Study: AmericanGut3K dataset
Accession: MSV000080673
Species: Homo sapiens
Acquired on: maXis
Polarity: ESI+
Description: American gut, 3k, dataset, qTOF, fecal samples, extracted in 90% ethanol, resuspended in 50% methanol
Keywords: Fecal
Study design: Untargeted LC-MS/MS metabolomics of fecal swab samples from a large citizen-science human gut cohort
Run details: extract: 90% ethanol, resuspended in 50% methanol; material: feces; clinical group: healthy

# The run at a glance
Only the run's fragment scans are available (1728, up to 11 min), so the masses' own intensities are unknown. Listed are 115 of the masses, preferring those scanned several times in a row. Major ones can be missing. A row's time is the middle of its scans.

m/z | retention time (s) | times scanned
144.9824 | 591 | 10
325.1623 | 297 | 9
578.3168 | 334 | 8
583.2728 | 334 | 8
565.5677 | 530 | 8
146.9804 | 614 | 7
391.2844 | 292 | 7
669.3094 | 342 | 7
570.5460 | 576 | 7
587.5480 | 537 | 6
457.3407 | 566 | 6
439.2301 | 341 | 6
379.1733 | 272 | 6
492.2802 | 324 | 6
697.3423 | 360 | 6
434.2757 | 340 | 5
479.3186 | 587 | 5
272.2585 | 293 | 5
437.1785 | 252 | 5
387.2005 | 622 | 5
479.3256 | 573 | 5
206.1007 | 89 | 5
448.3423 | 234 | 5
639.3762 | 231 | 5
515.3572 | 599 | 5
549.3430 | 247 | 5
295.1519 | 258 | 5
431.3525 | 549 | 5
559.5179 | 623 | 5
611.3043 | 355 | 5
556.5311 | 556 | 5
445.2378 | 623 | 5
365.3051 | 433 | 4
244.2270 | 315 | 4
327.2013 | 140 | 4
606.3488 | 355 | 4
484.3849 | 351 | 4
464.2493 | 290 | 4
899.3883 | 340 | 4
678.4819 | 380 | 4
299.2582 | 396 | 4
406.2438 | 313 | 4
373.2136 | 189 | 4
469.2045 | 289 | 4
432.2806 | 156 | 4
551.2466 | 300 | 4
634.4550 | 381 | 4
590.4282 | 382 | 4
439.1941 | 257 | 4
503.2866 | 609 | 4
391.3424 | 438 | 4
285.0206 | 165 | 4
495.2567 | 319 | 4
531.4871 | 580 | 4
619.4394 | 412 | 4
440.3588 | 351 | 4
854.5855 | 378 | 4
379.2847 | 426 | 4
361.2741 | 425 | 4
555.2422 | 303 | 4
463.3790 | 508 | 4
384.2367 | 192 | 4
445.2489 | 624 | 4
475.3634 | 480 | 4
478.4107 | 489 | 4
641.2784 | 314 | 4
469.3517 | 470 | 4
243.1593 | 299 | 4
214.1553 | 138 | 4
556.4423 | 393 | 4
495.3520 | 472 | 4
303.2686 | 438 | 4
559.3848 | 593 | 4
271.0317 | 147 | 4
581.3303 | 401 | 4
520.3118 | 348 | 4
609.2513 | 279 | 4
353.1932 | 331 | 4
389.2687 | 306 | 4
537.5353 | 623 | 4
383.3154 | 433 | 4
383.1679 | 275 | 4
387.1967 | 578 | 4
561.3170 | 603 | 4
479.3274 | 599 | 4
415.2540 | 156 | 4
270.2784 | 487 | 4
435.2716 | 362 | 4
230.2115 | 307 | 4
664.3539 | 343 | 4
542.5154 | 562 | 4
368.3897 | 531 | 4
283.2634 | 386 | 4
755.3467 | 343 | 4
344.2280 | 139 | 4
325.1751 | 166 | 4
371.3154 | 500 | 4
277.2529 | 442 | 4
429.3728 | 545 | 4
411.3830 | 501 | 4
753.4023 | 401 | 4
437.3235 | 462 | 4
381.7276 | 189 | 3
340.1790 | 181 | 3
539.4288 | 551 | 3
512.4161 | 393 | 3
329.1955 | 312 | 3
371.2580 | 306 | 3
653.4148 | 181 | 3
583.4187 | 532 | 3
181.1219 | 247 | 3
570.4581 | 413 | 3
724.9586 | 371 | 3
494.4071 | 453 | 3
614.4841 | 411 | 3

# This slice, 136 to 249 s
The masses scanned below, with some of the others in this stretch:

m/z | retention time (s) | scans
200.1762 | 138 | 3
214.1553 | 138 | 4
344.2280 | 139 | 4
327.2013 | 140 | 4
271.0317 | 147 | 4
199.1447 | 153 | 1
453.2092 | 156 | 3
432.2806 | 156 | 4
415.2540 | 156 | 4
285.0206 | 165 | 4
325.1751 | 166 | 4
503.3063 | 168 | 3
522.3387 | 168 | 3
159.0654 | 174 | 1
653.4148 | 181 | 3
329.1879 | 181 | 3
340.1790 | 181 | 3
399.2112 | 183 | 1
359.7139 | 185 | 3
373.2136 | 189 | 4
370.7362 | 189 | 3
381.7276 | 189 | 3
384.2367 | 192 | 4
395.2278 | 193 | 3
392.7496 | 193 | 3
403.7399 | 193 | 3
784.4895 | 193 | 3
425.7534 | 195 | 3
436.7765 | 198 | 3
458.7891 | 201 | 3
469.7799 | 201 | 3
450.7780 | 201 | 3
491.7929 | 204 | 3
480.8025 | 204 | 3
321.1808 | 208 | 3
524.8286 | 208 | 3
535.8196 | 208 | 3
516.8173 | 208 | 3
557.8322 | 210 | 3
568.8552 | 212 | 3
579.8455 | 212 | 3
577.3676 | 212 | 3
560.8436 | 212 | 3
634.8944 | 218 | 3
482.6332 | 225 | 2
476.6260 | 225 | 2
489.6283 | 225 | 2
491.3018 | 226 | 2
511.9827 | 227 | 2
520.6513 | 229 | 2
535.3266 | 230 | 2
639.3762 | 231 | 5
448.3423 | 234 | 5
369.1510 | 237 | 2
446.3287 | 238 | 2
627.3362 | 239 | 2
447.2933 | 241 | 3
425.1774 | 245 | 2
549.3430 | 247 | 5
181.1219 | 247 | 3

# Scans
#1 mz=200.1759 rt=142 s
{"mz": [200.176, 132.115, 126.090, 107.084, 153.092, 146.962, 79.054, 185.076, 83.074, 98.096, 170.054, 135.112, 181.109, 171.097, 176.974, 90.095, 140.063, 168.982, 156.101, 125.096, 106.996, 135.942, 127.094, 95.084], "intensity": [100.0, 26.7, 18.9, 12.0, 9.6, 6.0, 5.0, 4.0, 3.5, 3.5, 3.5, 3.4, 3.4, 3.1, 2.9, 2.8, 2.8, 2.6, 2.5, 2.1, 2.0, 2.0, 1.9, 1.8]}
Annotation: Ion formula C10H22N3O+; adduct and structure open. A better scan would help confirm this.

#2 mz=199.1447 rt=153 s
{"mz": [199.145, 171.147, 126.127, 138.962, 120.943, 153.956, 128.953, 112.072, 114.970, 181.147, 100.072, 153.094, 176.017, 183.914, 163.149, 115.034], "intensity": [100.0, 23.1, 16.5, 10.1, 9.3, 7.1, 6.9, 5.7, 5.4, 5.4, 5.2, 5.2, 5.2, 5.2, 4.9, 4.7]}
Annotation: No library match. No confident formula. Fragments with one fitting formula: 163.149 C12H19+, 126.127 C8H16N+.

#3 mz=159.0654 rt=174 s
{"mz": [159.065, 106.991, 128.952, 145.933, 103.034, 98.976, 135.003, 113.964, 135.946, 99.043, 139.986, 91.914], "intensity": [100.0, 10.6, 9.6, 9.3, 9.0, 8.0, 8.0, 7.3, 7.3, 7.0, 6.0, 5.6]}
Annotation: Likely formula C7H10O4 ([M+H]+, ion C7H11O4+).

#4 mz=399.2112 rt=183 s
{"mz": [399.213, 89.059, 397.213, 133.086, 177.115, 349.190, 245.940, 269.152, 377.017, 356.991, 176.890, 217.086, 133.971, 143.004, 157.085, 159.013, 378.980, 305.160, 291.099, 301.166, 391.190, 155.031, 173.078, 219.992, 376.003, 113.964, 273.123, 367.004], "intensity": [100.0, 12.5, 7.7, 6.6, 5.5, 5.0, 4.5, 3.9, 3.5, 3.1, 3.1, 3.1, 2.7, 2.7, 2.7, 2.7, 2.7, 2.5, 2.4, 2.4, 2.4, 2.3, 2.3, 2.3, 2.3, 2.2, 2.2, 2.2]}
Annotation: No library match. No confident formula. Fragments with one fitting formula: 133.086 C6H13O3+, 89.059 C4H9O2+. Commonly read as 133.086 (polyethylene glycol unit), 89.059 (polyethylene glycol unit), though other structures fit.

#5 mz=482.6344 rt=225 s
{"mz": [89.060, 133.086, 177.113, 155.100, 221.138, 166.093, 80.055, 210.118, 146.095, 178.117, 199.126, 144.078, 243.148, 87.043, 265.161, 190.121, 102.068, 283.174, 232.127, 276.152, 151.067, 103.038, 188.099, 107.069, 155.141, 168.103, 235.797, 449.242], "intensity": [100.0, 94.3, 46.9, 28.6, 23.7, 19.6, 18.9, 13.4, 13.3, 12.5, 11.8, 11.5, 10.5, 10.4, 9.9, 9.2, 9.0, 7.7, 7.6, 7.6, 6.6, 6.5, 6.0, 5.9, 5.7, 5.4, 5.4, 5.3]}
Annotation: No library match. No confident formula. Fragments with one fitting formula: 146.095 C10H12N+, 133.086 C6H13O3+, 107.069 C4H11O3+, 89.060 C4H9O2+, 87.043 C4H7O2+. Commonly read as 133.086 (polyethylene glycol unit), 89.060 (polyethylene glycol unit), though other structures fit.

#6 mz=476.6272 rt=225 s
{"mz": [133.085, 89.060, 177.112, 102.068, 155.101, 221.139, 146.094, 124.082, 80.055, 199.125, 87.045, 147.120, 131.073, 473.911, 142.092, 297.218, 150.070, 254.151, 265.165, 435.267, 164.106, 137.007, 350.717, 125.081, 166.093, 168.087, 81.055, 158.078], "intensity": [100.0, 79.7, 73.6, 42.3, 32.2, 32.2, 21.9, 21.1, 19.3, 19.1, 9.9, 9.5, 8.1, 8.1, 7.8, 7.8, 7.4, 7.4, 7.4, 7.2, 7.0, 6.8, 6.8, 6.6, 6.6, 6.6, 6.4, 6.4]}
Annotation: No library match. No confident formula. Fragments with one fitting formula: 125.081 C5H9N4+, 89.060 C4H9O2+, 87.045 C4H7O2+. Commonly read as 89.060 (polyethylene glycol unit), though other structures fit.

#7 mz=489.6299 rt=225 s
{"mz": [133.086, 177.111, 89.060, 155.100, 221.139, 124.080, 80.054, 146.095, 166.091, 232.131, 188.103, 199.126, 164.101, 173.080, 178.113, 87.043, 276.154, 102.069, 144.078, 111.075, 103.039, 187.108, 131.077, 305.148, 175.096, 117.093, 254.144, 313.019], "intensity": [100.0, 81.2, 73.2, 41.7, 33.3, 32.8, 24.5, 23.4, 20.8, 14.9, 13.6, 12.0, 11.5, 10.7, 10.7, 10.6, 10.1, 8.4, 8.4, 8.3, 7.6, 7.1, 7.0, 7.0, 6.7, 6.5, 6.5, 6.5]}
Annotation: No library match. No confident formula. Fragments with one fitting formula: 133.086 C6H13O3+, 103.039 C4H7O3+, 89.060 C4H9O2+, 87.043 C4H7O2+. Commonly read as 133.086 (polyethylene glycol unit), 89.060 (polyethylene glycol unit), though other structures fit.

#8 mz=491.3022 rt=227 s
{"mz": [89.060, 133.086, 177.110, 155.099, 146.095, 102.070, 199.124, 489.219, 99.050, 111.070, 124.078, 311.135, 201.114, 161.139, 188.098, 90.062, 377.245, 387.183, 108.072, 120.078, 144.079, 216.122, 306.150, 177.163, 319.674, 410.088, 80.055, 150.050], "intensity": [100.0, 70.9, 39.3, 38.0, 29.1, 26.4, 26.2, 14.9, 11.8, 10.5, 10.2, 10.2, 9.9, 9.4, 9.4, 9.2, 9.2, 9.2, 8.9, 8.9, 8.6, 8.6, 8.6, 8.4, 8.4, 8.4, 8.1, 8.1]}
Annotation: Ion formula probably C28H43O7+. A better scan would help confirm this. Much of the strong signal is not assigned to this ion.

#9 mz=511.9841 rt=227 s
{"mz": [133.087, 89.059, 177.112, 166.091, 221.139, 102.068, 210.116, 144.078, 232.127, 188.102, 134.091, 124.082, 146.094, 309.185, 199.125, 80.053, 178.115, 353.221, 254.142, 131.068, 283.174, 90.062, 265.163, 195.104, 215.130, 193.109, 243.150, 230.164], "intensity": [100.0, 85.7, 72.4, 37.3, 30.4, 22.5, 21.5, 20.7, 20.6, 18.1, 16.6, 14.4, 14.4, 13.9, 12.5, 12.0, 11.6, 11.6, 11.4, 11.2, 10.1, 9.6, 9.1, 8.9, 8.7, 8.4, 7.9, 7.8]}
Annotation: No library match. No confident formula. Fragments with one fitting formula: 133.087 C6H13O3+, 89.059 C4H9O2+. Commonly read as 133.087 (polyethylene glycol unit), 89.059 (polyethylene glycol unit), though other structures fit.

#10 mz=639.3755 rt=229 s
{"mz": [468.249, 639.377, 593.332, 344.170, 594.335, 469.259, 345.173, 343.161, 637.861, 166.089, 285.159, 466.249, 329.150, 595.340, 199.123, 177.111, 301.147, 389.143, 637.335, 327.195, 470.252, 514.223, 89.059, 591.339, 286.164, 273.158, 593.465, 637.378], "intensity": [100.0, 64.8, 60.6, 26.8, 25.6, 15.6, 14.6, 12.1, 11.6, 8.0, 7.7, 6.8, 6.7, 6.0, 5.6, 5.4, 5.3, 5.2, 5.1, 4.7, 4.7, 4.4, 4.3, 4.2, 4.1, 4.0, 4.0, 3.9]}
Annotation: Likely formula C35H50N4O7 ([M+H]+, ion C35H51N4O7+). Class: Tetrapyrroles and derivatives.
Peak assignments:
  639.377 C35H51N4O7+ precursor
  593.332 C33H45N4O6+ (loss of C2H6O)
  469.259 C28H37O6+
  468.249 C26H34N3O5+
  389.143 C18H21N4O6+
  345.173 C23H23NO2+•
  344.170 C16H26NO7+
  343.161 C14H23N4O6+
  329.150 C18H21N2O4+
  327.195 C21H27O3+
  286.164 C14H24NO5+
  285.159 C17H21N2O2+
  199.123 C13H15N2+

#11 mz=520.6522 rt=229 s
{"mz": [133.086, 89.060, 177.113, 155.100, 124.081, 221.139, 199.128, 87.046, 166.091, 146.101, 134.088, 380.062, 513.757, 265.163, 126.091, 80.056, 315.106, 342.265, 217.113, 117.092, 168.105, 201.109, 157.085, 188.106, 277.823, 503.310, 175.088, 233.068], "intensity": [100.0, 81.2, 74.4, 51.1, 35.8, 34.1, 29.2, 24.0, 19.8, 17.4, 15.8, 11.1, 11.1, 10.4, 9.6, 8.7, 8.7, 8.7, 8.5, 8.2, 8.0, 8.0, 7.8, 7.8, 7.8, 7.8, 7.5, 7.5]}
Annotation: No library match. No confident formula. Fragments with one fitting formula: 133.086 C6H13O3+, 117.092 C6H13O2+, 89.060 C4H9O2+. Commonly read as 133.086 (polyethylene glycol unit), 89.060 (polyethylene glycol unit), though other structures fit.

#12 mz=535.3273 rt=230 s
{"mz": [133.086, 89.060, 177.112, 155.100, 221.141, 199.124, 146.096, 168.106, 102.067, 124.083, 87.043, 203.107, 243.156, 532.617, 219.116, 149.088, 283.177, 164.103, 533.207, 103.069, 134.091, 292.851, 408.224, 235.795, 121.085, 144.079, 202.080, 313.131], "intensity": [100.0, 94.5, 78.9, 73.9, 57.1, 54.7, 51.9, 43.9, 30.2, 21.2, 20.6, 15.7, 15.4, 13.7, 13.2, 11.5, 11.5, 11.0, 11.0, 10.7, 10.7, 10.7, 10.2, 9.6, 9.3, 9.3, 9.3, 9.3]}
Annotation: Ion formula probably C30H47O8+. A better scan would help confirm this. Much of the strong signal is not assigned to this ion.

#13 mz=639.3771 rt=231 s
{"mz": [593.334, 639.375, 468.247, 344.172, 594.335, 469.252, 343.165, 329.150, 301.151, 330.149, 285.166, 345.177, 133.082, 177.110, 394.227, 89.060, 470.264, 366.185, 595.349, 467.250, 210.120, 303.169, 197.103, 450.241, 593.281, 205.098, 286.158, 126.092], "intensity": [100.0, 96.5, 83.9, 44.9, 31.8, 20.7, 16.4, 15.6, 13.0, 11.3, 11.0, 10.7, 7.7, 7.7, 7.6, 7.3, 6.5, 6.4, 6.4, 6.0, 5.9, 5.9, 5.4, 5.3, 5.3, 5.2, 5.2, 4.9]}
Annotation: Likely formula C35H50N4O7 ([M+H]+, ion C35H51N4O7+). A better scan would help confirm this.
Peak assignments:
  639.375 C35H51N4O7+ precursor
  595.349 C33H47N4O6+ (loss of C2H4O)
  593.334 C33H45N4O6+ (loss of C2H6O)
  470.264 C26H36N3O5+
  468.247 C26H34N3O5+
  467.250 C22H35N4O7+
  344.172 C19H24N2O4+•
  343.165 C19H23N2O4+
  330.149 C22H20NO2+
  329.150 C18H21N2O4+
  303.169 C17H23N2O3+
  301.151 C12H21N4O5+
  286.158 C21H20N+
  285.166 C10H25N2O7+
  197.103 C8H13N4O2+
  126.092 C7H12NO+

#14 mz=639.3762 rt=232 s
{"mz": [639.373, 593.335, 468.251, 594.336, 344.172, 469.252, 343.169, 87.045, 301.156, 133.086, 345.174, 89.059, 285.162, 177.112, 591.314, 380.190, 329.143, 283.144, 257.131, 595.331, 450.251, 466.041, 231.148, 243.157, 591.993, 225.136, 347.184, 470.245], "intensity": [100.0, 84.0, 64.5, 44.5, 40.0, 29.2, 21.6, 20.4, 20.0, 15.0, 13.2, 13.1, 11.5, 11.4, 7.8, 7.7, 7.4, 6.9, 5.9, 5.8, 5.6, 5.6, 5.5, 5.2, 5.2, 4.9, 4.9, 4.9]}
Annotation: Likely formula C35H50N4O7 ([M+H]+, ion C35H51N4O7+).
Peak assignments:
  639.373 C35H51N4O7+ precursor
  593.335 C33H45N4O6+ (loss of C2H6O)
  591.314 C33H43N4O6+
  468.251 C26H34N3O5+
  344.172 C19H24N2O4+•
  343.169 C24H23O2+
  329.143 C13H21N4O6+
  301.156 C17H21N2O3+
  285.162 C22H21+
  283.144 C17H19N2O2+
  257.131 C20H17+
  231.148 C14H19N2O+
  87.045 C4H7O2+

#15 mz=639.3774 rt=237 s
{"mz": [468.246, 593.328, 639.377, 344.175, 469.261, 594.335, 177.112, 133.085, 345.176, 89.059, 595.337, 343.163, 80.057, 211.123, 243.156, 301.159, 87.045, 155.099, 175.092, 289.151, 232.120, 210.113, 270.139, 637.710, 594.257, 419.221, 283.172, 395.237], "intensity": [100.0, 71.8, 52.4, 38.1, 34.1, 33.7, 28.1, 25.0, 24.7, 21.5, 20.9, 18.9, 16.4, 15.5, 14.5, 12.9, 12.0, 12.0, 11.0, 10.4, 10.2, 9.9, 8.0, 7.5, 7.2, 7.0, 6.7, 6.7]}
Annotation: Ion formula probably C35H51N4O7+. A better scan would help confirm this.
Peak assignments:
  639.377 C35H51N4O7+ precursor
  595.337 C34H47N2O7+ (loss of CH4N2)
  593.328 C33H45N4O6+ (loss of C2H6O)
  468.246 C26H34N3O5+
  419.221 C27H31O4+
  345.176 C14H25N4O6+
  344.175 C22H22N3O+
  343.163 C19H23N2O4+
  301.159 C22H21O+
  289.151 C11H21N4O5+
  232.120 C13H16N2O2+•
  211.123 C14H15N2+
  210.113 C11H16NO3+
  87.045 C4H7O2+

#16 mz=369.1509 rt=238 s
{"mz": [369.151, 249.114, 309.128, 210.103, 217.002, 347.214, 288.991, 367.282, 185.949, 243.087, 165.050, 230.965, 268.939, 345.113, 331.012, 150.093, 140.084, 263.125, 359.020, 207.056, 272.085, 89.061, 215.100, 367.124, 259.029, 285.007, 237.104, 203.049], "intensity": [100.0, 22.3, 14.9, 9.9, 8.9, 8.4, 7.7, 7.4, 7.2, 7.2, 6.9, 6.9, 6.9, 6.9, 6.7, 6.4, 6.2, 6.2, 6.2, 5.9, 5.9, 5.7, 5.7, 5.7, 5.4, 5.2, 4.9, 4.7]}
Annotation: Ion formula probably C16H26NaO8+. A better scan would help confirm this.

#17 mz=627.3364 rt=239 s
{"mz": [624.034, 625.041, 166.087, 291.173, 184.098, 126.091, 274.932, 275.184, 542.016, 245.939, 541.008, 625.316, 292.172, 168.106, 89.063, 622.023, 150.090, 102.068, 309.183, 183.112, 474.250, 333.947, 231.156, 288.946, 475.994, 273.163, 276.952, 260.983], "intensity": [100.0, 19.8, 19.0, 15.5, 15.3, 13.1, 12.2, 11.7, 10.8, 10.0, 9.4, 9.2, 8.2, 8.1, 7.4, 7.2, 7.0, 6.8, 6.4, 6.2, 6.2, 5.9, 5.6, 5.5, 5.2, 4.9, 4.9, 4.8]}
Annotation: Ion formula probably C33H47N4O8+. A better scan would help confirm this. Much of the strong signal is not assigned to this ion.

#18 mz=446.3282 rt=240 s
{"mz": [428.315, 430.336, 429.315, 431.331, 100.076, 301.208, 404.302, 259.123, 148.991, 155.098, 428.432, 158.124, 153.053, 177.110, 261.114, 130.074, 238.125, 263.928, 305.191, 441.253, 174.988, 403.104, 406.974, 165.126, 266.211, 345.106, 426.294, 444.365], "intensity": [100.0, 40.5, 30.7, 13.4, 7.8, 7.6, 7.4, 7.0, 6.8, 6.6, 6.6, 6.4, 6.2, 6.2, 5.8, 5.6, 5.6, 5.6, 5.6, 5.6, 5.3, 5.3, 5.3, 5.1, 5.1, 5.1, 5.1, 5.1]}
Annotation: Ion formula C27H44NO4+; adduct and structure open. A better scan would help confirm this.
Peak assignments:
  428.315 C27H42NO3+ (loss of H2O)
  266.211 C16H28NO2+
  100.076 C5H10NO+

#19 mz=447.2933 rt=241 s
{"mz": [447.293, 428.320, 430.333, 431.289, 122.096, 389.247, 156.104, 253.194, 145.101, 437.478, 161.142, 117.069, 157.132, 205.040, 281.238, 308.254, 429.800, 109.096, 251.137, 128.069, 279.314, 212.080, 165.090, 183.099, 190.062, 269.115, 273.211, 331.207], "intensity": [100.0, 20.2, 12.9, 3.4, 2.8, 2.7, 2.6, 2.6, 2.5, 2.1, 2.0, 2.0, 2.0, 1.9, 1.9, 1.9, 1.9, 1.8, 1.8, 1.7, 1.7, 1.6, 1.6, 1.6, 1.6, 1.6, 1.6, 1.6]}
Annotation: Ion formula probably C21H44NaO8+. This ion alone may not settle the call.

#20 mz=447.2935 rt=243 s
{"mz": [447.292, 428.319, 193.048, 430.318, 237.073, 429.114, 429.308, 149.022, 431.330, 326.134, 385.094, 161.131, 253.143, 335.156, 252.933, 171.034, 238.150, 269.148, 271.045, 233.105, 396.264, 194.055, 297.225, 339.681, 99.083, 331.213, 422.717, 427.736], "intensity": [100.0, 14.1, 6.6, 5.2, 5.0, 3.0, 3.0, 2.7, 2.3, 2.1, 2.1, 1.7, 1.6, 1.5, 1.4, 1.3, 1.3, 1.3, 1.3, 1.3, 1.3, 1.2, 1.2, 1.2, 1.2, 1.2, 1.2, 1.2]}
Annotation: Ion formula probably C21H44NaO8+. This ion alone may not settle the call.

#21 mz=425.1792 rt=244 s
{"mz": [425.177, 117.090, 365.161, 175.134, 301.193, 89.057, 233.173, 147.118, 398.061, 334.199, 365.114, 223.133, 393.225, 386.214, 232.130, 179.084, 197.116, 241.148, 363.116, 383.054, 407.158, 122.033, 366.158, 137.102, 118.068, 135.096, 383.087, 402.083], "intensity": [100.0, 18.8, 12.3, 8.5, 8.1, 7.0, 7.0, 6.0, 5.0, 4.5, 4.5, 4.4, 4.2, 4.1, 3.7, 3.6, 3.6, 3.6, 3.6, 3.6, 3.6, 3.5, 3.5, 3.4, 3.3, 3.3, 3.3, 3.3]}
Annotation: Ion formula probably C19H30NaO9+. This ion alone may not settle the call.

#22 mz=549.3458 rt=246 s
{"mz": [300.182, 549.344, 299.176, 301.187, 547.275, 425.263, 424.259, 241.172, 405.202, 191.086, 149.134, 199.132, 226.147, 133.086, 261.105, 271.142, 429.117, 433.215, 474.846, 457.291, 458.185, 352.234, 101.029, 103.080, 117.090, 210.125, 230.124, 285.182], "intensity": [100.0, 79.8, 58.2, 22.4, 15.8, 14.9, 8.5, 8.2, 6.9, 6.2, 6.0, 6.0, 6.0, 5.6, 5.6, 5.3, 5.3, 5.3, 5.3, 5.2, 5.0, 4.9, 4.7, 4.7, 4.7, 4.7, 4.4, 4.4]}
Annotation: Likely formula C32H44N4O4 ([M+H]+, ion C32H45N4O4+). A better scan would help confirm this.
Peak assignments:
  549.344 C32H45N4O4+ precursor
  424.259 C25H34N3O3+
  300.182 C18H24N2O2+•
  299.176 C18H23N2O2+
  271.142 C16H19N2O2+
  199.132 C11H19O3+
  191.086 C15H11+
  117.090 C6H13O2+

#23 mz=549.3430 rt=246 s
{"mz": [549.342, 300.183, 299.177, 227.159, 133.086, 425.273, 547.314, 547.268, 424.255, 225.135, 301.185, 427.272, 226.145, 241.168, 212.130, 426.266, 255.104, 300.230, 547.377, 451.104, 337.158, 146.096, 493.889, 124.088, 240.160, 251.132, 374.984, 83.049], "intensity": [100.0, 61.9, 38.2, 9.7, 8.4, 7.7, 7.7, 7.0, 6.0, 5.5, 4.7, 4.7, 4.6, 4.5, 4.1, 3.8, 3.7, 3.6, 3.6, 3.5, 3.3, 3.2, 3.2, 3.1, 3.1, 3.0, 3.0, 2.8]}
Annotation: Likely formula C32H44N4O4 ([M+H]+, ion C32H45N4O4+). Class: Tetrapyrroles and derivatives. A better scan would help confirm this.
Peak assignments:
  549.342 C32H45N4O4+ precursor
  425.273 C30H35NO+•
  300.183 C18H24N2O2+•
  241.168 C16H21N2+
  240.160 C13H22NO3+
  226.145 C12H20NO3+
  146.096 C10H12N+
  83.049 C5H7O+

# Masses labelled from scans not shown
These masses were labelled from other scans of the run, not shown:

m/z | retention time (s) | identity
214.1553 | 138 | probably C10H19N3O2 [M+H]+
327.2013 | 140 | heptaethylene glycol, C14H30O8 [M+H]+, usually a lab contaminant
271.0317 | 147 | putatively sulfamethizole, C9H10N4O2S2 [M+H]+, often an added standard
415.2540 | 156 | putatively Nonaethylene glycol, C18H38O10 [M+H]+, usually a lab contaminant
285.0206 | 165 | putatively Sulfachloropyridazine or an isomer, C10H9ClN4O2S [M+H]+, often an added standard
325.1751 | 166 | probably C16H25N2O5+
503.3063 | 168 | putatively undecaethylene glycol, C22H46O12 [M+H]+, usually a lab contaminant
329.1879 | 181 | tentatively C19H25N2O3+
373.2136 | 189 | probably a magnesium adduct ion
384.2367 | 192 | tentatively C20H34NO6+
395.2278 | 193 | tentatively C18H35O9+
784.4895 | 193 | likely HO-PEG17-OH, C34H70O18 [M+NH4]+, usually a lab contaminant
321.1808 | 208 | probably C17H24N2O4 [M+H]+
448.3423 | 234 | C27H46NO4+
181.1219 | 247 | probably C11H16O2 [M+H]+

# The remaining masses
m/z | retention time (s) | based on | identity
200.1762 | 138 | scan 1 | probably C10H22N3O+
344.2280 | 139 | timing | probably [M+NH4]+ of the molecule that gives 327.2013 (heptaethylene glycol), usually a lab contaminant
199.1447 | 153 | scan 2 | unassigned
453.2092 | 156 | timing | probably [M+K]+ of the molecule that gives 415.2540 (putatively Nonaethylene glycol), usually a lab contaminant
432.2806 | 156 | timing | probably [M+NH4]+ of the molecule that gives 415.2540 (putatively Nonaethylene glycol), usually a lab contaminant
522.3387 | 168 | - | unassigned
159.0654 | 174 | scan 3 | probably C7H10O4 [M+H]+
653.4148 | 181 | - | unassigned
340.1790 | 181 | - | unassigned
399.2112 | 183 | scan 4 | unassigned
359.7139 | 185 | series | probably a PEG-type polymer or detergent, one of a series 44.026 Da apart in neutral mass
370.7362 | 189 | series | probably a PEG-type polymer or detergent, one of a series 44.026 Da apart in neutral mass
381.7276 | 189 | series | probably a PEG-type polymer or detergent, one of a series 44.026 Da apart in neutral mass
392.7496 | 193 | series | probably a PEG-type polymer or detergent, one of a series 44.026 Da apart in neutral mass
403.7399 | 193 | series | probably a PEG-type polymer or detergent, one of a series 44.026 Da apart in neutral mass
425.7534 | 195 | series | probably a PEG-type polymer or detergent, one of a series 44.026 Da apart in neutral mass
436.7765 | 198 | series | probably a PEG-type polymer or detergent, one of a series 44.026 Da apart in neutral mass
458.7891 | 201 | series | probably a PEG-type polymer or detergent, one of a series 44.026 Da apart in neutral mass
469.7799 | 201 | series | probably a PEG-type polymer or detergent, one of a series 44.026 Da apart in neutral mass
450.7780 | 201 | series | probably a PEG-type polymer or detergent, one of a series 44.026 Da apart in neutral mass
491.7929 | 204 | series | probably a PEG-type polymer or detergent, one of a series 44.026 Da apart in neutral mass
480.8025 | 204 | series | probably a PEG-type polymer or detergent, one of a series 44.026 Da apart in neutral mass
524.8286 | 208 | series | probably a PEG-type polymer or detergent, one of a series 44.026 Da apart in neutral mass
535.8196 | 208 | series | probably a PEG-type polymer or detergent, one of a series 44.026 Da apart in neutral mass
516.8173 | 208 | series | probably a PEG-type polymer or detergent, one of a series 44.026 Da apart in neutral mass
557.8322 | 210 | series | probably a PEG-type polymer or detergent, one of a series 44.026 Da apart in neutral mass
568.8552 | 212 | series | probably a PEG-type polymer or detergent, one of a series 44.026 Da apart in neutral mass
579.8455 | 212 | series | probably a PEG-type polymer or detergent, one of a series 44.026 Da apart in neutral mass
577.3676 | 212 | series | probably a PEG-type polymer or detergent, one of a series 44.026 Da apart in neutral mass
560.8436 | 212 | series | probably a PEG-type polymer or detergent, one of a series 44.026 Da apart in neutral mass
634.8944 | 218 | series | probably a PEG-type polymer or detergent, one of a series 44.026 Da apart in neutral mass
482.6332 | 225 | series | probably a PEG-type polymer or detergent, one of a series 44.026 Da apart in neutral mass
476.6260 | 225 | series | probably a PEG-type polymer or detergent, one of a series 44.026 Da apart in neutral mass
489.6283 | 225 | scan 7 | unassigned
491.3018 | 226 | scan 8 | tentatively C28H43O7+ (the spectrum may be mixed), in a PEG-type series, so probably a contaminant
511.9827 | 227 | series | probably a PEG-type polymer or detergent, one of a series 44.026 Da apart in neutral mass
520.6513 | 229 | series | probably a PEG-type polymer or detergent, one of a series 44.026 Da apart in neutral mass
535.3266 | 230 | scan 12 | tentatively C30H47O8+ (the spectrum may be mixed), in a PEG-type series, so probably a contaminant
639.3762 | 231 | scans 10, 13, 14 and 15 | probably C35H50N4O7 [M+H]+
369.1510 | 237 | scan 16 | tentatively C16H26NaO8+
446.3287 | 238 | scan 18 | probably C27H44NO4+
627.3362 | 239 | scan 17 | tentatively C33H47N4O8+ (the spectrum may be mixed)
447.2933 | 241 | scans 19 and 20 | tentatively C21H44NaO8+
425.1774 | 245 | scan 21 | tentatively C19H30NaO9+
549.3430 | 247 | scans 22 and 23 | probably C32H44N4O4 [M+H]+

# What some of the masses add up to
- At 140 s, 2 masses probably come from one molecule, heptaethylene glycol (C14H30O8), usually a lab contaminant: 327.2013 [M+H]+ and 344.2280 [M+NH4]+.
- At 156 s, 3 masses probably come from one molecule, putatively Nonaethylene glycol (C18H38O10), usually a lab contaminant: 415.2540 [M+H]+, 432.2806 [M+NH4]+ and 453.2092 [M+K]+.